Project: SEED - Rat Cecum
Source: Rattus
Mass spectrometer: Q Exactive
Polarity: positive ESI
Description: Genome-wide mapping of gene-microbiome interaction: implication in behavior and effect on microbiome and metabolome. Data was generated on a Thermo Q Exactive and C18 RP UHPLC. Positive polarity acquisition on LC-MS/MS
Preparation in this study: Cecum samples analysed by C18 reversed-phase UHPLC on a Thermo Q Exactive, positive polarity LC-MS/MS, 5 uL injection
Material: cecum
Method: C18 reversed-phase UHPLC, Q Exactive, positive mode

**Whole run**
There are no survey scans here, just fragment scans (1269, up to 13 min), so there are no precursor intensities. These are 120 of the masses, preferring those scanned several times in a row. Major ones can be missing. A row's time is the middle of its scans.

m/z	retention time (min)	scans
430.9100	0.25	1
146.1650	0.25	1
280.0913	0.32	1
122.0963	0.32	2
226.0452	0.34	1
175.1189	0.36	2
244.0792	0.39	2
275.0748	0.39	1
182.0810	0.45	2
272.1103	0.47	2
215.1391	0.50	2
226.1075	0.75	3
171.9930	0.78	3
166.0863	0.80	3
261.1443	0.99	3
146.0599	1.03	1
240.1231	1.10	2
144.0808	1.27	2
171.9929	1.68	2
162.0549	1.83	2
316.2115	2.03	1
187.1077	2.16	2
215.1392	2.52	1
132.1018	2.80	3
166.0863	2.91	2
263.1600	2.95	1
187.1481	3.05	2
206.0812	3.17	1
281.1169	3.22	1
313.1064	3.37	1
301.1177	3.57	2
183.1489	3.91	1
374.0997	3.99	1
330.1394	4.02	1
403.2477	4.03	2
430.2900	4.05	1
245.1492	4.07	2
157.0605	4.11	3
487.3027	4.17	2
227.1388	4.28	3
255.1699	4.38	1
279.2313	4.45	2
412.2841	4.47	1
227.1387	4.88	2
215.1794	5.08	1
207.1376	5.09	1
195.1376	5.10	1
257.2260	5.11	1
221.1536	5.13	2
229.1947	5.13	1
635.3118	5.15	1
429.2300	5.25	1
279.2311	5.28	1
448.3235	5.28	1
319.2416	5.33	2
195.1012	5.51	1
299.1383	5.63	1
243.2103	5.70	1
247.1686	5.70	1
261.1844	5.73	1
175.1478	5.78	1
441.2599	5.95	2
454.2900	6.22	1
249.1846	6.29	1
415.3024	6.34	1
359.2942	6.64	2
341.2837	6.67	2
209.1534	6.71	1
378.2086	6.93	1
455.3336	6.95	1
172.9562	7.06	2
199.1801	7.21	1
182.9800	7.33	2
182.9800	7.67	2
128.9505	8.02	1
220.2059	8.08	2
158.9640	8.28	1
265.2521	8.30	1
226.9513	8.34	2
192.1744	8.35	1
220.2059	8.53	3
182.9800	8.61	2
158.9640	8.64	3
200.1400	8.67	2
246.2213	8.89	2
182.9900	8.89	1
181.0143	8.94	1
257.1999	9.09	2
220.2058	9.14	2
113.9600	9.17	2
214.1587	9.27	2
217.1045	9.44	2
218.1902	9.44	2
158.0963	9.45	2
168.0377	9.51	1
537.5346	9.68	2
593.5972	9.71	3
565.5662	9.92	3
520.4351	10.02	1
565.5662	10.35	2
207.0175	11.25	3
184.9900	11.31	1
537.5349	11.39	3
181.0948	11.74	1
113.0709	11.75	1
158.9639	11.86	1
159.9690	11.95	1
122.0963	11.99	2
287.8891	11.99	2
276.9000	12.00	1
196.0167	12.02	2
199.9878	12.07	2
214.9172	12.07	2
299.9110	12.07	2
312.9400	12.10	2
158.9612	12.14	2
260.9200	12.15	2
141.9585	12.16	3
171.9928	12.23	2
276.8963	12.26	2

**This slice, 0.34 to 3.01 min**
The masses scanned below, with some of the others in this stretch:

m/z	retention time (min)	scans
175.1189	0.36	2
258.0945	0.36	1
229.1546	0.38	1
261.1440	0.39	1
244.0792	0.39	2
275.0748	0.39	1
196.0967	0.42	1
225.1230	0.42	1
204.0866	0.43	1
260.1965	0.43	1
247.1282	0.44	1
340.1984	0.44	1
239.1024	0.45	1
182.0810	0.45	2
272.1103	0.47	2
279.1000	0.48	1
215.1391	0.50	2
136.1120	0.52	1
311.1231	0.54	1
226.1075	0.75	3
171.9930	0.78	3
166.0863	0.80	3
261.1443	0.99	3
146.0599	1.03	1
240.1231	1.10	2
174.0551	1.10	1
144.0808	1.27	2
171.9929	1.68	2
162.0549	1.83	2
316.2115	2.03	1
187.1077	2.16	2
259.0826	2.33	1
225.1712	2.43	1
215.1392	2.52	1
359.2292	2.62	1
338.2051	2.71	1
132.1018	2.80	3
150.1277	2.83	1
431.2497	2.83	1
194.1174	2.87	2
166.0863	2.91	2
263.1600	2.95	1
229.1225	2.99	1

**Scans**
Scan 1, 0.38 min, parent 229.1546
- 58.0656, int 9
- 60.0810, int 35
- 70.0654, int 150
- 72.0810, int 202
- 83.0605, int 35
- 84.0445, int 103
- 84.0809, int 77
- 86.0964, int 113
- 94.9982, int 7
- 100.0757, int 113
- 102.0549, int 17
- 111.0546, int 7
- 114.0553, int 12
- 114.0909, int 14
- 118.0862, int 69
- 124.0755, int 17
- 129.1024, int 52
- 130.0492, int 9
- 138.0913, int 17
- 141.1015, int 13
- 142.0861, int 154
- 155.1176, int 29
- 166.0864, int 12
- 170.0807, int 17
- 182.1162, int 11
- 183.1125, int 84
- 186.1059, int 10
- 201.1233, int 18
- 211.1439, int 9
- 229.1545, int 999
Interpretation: Ion formula C11H21N2O3+; adduct and structure open. (p = 1.00).
Peak formulas, by exact mass:
  58.0656 C3H8N+
  60.0810 C3H10N+
  70.0654 C4H8N+
  72.0810 C4H10N+
  83.0605 C4H7N2+
  84.0445 C4H6NO+
  84.0809 C5H10N+
  86.0964 C5H12N+
  100.0757 C5H10NO+
  102.0549 C4H8NO2+
  114.0553 C5H8NO2+
  114.0909 C6H12NO+
  118.0862 C5H12NO2+
  124.0755 C7H10NO+
  129.1024 C6H13N2O+
  130.0492 C5H8NO3+ (loss of C6H13N)
  138.0913 C8H12NO+ (loss of C3H9NO2)
  141.1015 C7H13N2O+ (loss of C4H8O2)
  142.0861 C7H12NO2+ (loss of C4H9NO)
  155.1176 C8H15N2O+ (loss of C3H6O2)
  166.0864 C9H12NO2+
  170.0807 C8H12NO3+ (loss of C3H9N)
  183.1125 C9H15N2O2+ (loss of C2H6O)
  201.1233 C9H17N2O3+ (loss of C2H4)
  211.1439 C11H19N2O2+ (loss of H2O)
  229.1545 C11H21N2O3+ (precursor)

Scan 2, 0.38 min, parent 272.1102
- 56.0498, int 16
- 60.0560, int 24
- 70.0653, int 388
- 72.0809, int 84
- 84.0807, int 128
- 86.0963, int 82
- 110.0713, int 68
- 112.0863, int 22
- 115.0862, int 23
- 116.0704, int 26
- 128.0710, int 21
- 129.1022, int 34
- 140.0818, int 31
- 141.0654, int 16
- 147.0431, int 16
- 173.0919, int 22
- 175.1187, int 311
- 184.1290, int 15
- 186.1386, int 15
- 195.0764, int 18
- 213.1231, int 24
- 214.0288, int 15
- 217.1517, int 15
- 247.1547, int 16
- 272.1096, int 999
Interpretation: Ion formula C10H19NNaO6+; adduct and structure open. Another ion of the same compound would help confirm this. (p = 0.91).
Peak formulas, by exact mass:
  56.0498 C3H6N+
  70.0653 C4H8N+
  72.0809 C4H10N+
  84.0807 C5H10N+
  86.0963 C5H12N+
  116.0704 C5H10NO2+
  128.0710 C6H10NO2+
  147.0431 C9H7O2+
  272.1096 C10H19NNaO6+ (precursor)

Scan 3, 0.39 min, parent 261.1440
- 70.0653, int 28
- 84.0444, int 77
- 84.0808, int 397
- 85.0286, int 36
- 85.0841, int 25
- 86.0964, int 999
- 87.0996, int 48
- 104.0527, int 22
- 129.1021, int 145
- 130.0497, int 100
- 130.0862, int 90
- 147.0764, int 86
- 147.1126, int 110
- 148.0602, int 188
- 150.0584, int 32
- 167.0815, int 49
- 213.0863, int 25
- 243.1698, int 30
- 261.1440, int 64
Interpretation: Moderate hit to Leu-Glu, OC(=O)C(CCC(=O)O)NC(=O)C(N)CC(C)C; C11H20N2O5 as [M+H]+. The formula is firmer than the structure.
Peak formulas, by exact mass:
  70.0653 C4H8N+
  84.0444 C4H6NO+
  84.0808 C5H10N+
  85.0286 C4H5O2+
  86.0964 C5H12N+
  129.1021 C6H13N2O+
  130.0497 C5H8NO3+
  130.0862 C6H12NO2+
  147.0764 C5H11N2O3+
  147.1126 C6H15N2O2+
  148.0602 C5H10NO4+
  261.1440 C11H21N2O5+ (precursor)

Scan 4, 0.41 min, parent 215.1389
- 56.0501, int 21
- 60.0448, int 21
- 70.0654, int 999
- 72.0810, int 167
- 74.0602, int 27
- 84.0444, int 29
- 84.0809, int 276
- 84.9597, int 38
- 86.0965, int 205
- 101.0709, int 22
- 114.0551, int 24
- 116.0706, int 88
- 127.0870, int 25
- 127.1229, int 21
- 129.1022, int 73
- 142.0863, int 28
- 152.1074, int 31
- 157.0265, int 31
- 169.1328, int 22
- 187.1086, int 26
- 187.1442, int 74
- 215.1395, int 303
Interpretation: Ion C10H19N2O3+, likely [M+H]+ of C10H18N2O3; structure open. (p = 0.91).
Peak formulas, by exact mass:
  70.0654 C4H8N+
  72.0810 C4H10N+
  84.0809 C5H10N+
  86.0965 C5H12N+
  116.0706 C5H10NO2+ (loss of C5H9NO)
  129.1022 C6H13N2O+ (loss of C4H6O2)
  187.1442 C9H19N2O2+ (loss of CO)
  215.1395 C10H19N2O3+ (precursor)

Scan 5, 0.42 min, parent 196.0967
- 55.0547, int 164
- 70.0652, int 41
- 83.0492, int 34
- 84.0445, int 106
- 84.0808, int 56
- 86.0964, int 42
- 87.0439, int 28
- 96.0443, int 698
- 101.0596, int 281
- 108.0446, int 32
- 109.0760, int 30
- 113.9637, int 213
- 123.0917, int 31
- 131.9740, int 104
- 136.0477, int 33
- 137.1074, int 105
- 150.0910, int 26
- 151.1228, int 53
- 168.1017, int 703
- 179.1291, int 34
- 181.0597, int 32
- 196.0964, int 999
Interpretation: Ion formula C10H14NO3+; adduct and structure open. (p = 0.99).
Peak formulas, by exact mass:
  55.0547 C4H7+
  70.0652 C4H8N+
  83.0492 C5H7O+
  84.0445 C4H6NO+
  84.0808 C5H10N+
  87.0439 C4H7O2+
  96.0443 C5H6NO+
  101.0596 C5H9O2+ (loss of C5H5NO)
  108.0446 C6H6NO+ (loss of C4H8O2)
  168.1017 C9H14NO2+ (loss of CO)
  196.0964 C10H14NO3+ (precursor)
Ranked candidates for C10H13NO3 [M+H]+:
  5-(4-oxo-1-pyridinyl)pentanoic acid, O=C(O)CCCCn1ccc(=O)cc1 (0.11)
  none of these (0.89)

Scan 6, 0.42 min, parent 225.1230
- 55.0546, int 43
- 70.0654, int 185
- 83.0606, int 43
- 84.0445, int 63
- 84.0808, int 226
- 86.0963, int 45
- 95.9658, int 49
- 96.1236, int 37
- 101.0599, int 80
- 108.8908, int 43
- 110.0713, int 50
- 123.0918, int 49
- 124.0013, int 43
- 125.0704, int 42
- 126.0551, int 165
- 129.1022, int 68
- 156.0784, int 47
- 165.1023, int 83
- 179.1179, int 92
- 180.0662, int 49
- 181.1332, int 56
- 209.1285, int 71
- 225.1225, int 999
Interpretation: Ion formula C11H17N2O3+; adduct and structure open. (p = 0.98).
Peak formulas, by exact mass:
  55.0546 C4H7+
  70.0654 C4H8N+
  83.0606 C4H7N2+
  84.0445 C4H6NO+
  84.0808 C5H10N+
  86.0963 C5H12N+
  101.0599 C5H9O2+
  123.0918 C7H11N2+
  125.0704 C6H9N2O+
  126.0551 C6H8NO2+ (loss of C5H9NO)
  129.1022 C6H13N2O+ (loss of C5H4O2)
  165.1023 C9H13N2O+ (loss of C2H4O2)
  179.1179 C10H15N2O+ (loss of CH2O2)
  180.0662 C9H10NO3+ (loss of C2H7N)
  181.1332 C10H17N2O+ (loss of CO2)
  225.1225 C11H17N2O3+ (precursor)

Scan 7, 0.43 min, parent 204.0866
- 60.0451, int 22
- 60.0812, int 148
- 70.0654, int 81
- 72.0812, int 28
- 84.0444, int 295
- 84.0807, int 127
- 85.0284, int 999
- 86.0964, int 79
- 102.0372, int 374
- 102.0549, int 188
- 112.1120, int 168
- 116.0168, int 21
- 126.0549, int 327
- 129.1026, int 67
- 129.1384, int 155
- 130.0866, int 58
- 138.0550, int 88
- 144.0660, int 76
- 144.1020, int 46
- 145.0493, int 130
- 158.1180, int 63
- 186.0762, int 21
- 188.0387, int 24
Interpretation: Ion formula C8H14NO5+; adduct and structure open. (p = 0.99).
Peak formulas, by exact mass:
  60.0812 C3H10N+
  70.0654 C4H8N+
  84.0444 C4H6NO+
  84.0807 C5H10N+
  85.0284 C4H5O2+
  86.0964 C5H12N+
  102.0549 C4H8NO2+
  126.0549 C6H8NO2+ (loss of C2H6O3)
  130.0866 C6H12NO2+ (loss of C2H2O3)
  138.0550 C7H8NO2+
  144.0660 C6H10NO3+ (loss of C2H4O2)
  145.0493 C6H9O4+ (loss of C2H5NO)

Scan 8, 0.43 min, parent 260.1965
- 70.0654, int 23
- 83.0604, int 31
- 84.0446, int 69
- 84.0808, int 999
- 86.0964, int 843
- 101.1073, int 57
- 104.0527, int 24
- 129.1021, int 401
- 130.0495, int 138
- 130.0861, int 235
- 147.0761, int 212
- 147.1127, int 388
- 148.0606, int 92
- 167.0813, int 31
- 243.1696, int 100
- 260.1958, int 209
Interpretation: [M+H]+ of C12H25N3O3: H-Lys-Leu-OH, CC(C)CC(NC(=O)C(N)CCCCN)C(=O)O, or an isomer much like it. (p = 0.91).
Peak formulas, by exact mass:
  84.0446 C4H6NO+
  84.0808 C5H10N+
  86.0964 C5H12N+
  101.1073 C5H13N2+
  129.1021 C6H13N2O+
  130.0495 C5H8NO3+
  130.0861 C6H12NO2+
  147.0761 C5H11N2O3+
  147.1127 C6H15N2O2+
  243.1696 C12H23N2O3+ (loss of NH3)
  260.1958 C12H26N3O3+ (precursor)
Ranked candidates for C12H25N3O3 [M+H]+:
  H-Lys-Leu-OH, CC(C)CC(NC(=O)C(N)CCCCN)C(=O)O (0.45)
  Lysyl-Isoleucine, CCC(C)C(NC(=O)C(N)CCCCN)C(=O)O (0.04)
  none of these (0.51)

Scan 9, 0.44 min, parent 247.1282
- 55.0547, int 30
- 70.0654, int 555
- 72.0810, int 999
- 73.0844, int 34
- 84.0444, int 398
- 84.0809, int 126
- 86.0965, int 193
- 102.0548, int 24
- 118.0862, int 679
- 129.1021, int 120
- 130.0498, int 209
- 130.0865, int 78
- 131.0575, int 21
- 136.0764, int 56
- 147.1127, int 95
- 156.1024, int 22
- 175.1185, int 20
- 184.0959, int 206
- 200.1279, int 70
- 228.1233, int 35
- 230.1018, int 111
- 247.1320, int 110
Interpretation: Level 3: related to the [M+H]+ ion of gamma-Glutamylleucine, CC(C)CC(N=C(O)CCC(N)C(=O)O)C(=O)O, with -CH2 (-14.0157 Da). Ion C10H19N2O5+, neutral C10H18N2O5. Treat the relationship as a lead only.
Peak formulas, by exact mass:
  72.0810 C4H10N+
  84.0444 C4H6NO+
  86.0965 C5H12N+
  102.0548 C4H8NO2+
  118.0862 C5H12NO2+
  130.0498 C5H8NO3+
  156.1024 C8H14NO2+ (loss of C2H5NO3)
  184.0959 C9H14NO3+ (loss of CH5NO2)
  230.1018 C10H16NO5+ (loss of NH3)

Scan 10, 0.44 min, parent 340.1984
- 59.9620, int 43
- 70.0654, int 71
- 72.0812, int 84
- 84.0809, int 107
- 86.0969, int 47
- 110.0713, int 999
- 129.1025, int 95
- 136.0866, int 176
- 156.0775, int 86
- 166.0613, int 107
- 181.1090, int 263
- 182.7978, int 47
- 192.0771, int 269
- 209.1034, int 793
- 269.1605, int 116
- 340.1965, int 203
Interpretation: Ion C15H26N5O4+, likely [M+H]+ of C15H25N5O4; structure open. (p = 0.98).
Peak formulas, by exact mass:
  70.0654 C4H8N+
  72.0812 C4H10N+
  84.0809 C5H10N+
  86.0969 C5H12N+
  110.0713 C5H8N3+
  129.1025 C6H13N2O+
  136.0866 C7H10N3+
  156.0775 C6H10N3O2+
  166.0613 C7H8N3O2+
  181.1090 C8H13N4O+
  192.0771 C9H10N3O2+
  209.1034 C9H13N4O2+
  269.1605 C12H21N4O3+ (loss of C3H5NO)
  340.1965 C15H26N5O4+ (precursor)
Ranked candidates for C15H25N5O4 [M+H]+:
  CCC(C)C(NC(=O)C(Cc1cnc[nH]1)NC(=O)C(C)N)C(=O)O (0.14)
  CC(C)CC(NC(=O)C(Cc1cnc[nH]1)NC(=O)C(C)N)C(=O)O (0.13)
  none of these (0.73)

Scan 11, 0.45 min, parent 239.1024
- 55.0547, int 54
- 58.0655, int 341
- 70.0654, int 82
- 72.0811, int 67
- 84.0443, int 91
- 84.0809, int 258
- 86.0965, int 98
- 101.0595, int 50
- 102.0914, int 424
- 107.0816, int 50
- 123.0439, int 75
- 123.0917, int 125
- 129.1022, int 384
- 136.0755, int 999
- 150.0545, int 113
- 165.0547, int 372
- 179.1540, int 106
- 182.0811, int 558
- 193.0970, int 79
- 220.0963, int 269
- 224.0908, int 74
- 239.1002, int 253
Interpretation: [M+H]+ of C11H14N2O4: Gly-Tyr, NCC(=O)NC(Cc1ccc(O)cc1)C(=O)O, or an isomer much like it. (p = 0.93).
Peak formulas, by exact mass:
  55.0547 C4H7+
  58.0655 C3H8N+
  70.0654 C4H8N+
  72.0811 C4H10N+
  84.0443 C4H6NO+
  84.0809 C5H10N+
  86.0965 C5H12N+
  101.0595 C5H9O2+
  102.0914 C5H12NO+
  107.0816 C3H11N2O2+
  123.0439 C7H7O2+
  123.0917 C7H11N2+
  136.0755 C8H10NO+
  150.0545 C8H8NO2+ (loss of C3H7NO2)
  165.0547 C9H9O3+ (loss of C2H6N2O)
  182.0811 C9H12NO3+ (loss of C2H3NO)
  193.0970 C10H13N2O2+ (loss of CH2O2)
  239.1002 C11H15N2O4+ (precursor)

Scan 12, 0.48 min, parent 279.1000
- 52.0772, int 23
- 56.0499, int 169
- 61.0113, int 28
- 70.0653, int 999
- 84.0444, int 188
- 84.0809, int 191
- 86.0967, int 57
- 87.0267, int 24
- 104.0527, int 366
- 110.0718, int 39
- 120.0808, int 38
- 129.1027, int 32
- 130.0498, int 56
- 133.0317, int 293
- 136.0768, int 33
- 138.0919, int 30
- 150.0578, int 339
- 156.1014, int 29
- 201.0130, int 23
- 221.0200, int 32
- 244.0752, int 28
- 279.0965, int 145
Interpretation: [M+H]+ of C10H18N2O5S: gamma-Glutamylmethionine, CSCCC(NC(=O)CCC(N)C(=O)O)C(=O)O. (p = 0.94).
Peak formulas, by exact mass:
  56.0499 C3H6N+
  70.0653 C4H8N+
  84.0444 C4H6NO+
  84.0809 C5H10N+
  86.0967 C5H12N+
  104.0527 C4H10NS+
  130.0498 C5H8NO3+ (*C(=O)CCC(N)C(=O)O)
  133.0317 C5H9O2S+ (*C(CCSC)C(=O)O)
  150.0578 C5H12NO2S+ (*NC(CCSC)C(=O)O)
Ranked candidates for C10H18N2O5S [M+H]+:
  gamma-Glutamylmethionine, CSCCC(NC(=O)CCC(N)C(=O)O)C(=O)O (0.94)
  none of these (0.06)

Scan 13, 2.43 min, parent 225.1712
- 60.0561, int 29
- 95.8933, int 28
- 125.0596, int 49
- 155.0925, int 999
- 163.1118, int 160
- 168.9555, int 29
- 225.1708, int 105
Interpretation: By mass alone: 155.0925 C6H11N4O+. Candidate ion formulas, none certain: C11H21N4O+, score 0.18. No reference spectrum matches.

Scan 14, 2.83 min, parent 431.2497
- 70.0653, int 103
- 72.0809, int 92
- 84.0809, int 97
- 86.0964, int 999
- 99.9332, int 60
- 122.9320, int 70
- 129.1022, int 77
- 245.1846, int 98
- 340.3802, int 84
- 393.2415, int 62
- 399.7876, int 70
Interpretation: Ion C19H35N4O7+, likely [M+H]+ of C19H34N4O7; structure open. A better scan would help confirm this. (p = 0.84).
Peak formulas, by exact mass:
  70.0653 C4H8N+
  72.0809 C4H10N+
  84.0809 C5H10N+
  86.0964 C5H12N+
  129.1022 C6H13N2O+

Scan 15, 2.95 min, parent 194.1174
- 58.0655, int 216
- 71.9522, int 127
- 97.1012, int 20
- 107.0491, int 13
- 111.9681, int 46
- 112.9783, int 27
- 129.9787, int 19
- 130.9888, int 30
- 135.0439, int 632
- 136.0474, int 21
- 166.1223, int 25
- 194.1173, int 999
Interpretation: Ion C11H16NO2+, likely [M]+ of C11H16NO2; structure open. (p = 0.81).
Peak formulas, by exact mass:
  58.0655 C3H8N+
  135.0439 C8H7O2+ (loss of C3H9N)
  194.1173 C11H16NO2+ (precursor)
Ranked candidates for C11H16NO2 [M]+:
  (4-carboxyphenyl)methyl-trimethylazanium, C[N+](C)(C)Cc1ccc(C(=O)O)cc1 (0.48)
  (3-carboxyphenyl)methyl-trimethylazanium, C[N+](C)(C)Cc1cccc(C(=O)O)c1 (0.03)
  none of these (0.49)

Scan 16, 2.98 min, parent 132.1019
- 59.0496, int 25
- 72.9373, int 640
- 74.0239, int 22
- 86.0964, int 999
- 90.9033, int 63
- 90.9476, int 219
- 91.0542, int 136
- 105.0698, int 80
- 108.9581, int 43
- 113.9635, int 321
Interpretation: Ion C6H14NO2+, likely [M+H]+ of C6H13NO2; structure open. Much of the strong signal is not assigned to this ion.

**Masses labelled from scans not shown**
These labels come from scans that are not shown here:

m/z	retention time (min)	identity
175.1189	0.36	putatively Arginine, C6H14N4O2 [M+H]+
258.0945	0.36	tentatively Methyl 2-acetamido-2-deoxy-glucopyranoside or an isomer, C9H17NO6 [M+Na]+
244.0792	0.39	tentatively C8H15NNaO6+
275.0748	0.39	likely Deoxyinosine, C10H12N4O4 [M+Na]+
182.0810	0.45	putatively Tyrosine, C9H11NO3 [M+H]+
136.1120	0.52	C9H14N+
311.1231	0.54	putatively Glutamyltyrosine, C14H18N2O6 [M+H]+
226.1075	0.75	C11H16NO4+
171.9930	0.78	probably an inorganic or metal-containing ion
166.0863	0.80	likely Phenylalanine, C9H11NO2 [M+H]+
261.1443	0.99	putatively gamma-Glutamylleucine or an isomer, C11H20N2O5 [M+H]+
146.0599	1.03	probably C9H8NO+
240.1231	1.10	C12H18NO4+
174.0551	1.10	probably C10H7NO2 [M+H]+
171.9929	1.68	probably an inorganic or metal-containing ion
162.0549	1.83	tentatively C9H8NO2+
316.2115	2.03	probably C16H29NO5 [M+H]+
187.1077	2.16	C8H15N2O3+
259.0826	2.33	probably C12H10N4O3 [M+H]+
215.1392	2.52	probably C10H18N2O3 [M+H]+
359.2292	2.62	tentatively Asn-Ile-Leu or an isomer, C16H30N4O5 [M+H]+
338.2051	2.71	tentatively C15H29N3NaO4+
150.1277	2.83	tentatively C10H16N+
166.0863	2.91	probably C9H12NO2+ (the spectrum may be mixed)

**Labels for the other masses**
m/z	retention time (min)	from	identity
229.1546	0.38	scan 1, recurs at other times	C11H21N2O3+ (perhaps background, or a peak's tail)
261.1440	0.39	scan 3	tentatively Leu-Glu or an isomer, C11H20N2O5 [M+H]+
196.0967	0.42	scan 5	C10H14NO3+
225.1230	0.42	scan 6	C11H17N2O3+
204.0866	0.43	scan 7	C8H14NO5+
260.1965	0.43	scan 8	H-Lys-Leu-OH or an isomer, C12H25N3O3 [M+H]+
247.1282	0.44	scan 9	probably C10H18N2O5 [M+H]+
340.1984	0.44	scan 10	probably C15H25N5O4 [M+H]+
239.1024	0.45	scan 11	Gly-Tyr or an isomer, C11H14N2O4 [M+H]+
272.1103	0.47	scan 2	probably C10H19NNaO6+
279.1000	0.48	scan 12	gamma-Glutamylmethionine, C10H18N2O5S [M+H]+
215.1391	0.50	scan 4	probably C10H18N2O3 [M+H]+
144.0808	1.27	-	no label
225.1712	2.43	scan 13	no label
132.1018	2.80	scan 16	probably C6H13NO2 [M+H]+ (the spectrum may be mixed)
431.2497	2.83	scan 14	probably C19H34N4O7 [M+H]+
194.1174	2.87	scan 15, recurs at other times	probably C11H16NO2 [M]+ (perhaps background, or a peak's tail)
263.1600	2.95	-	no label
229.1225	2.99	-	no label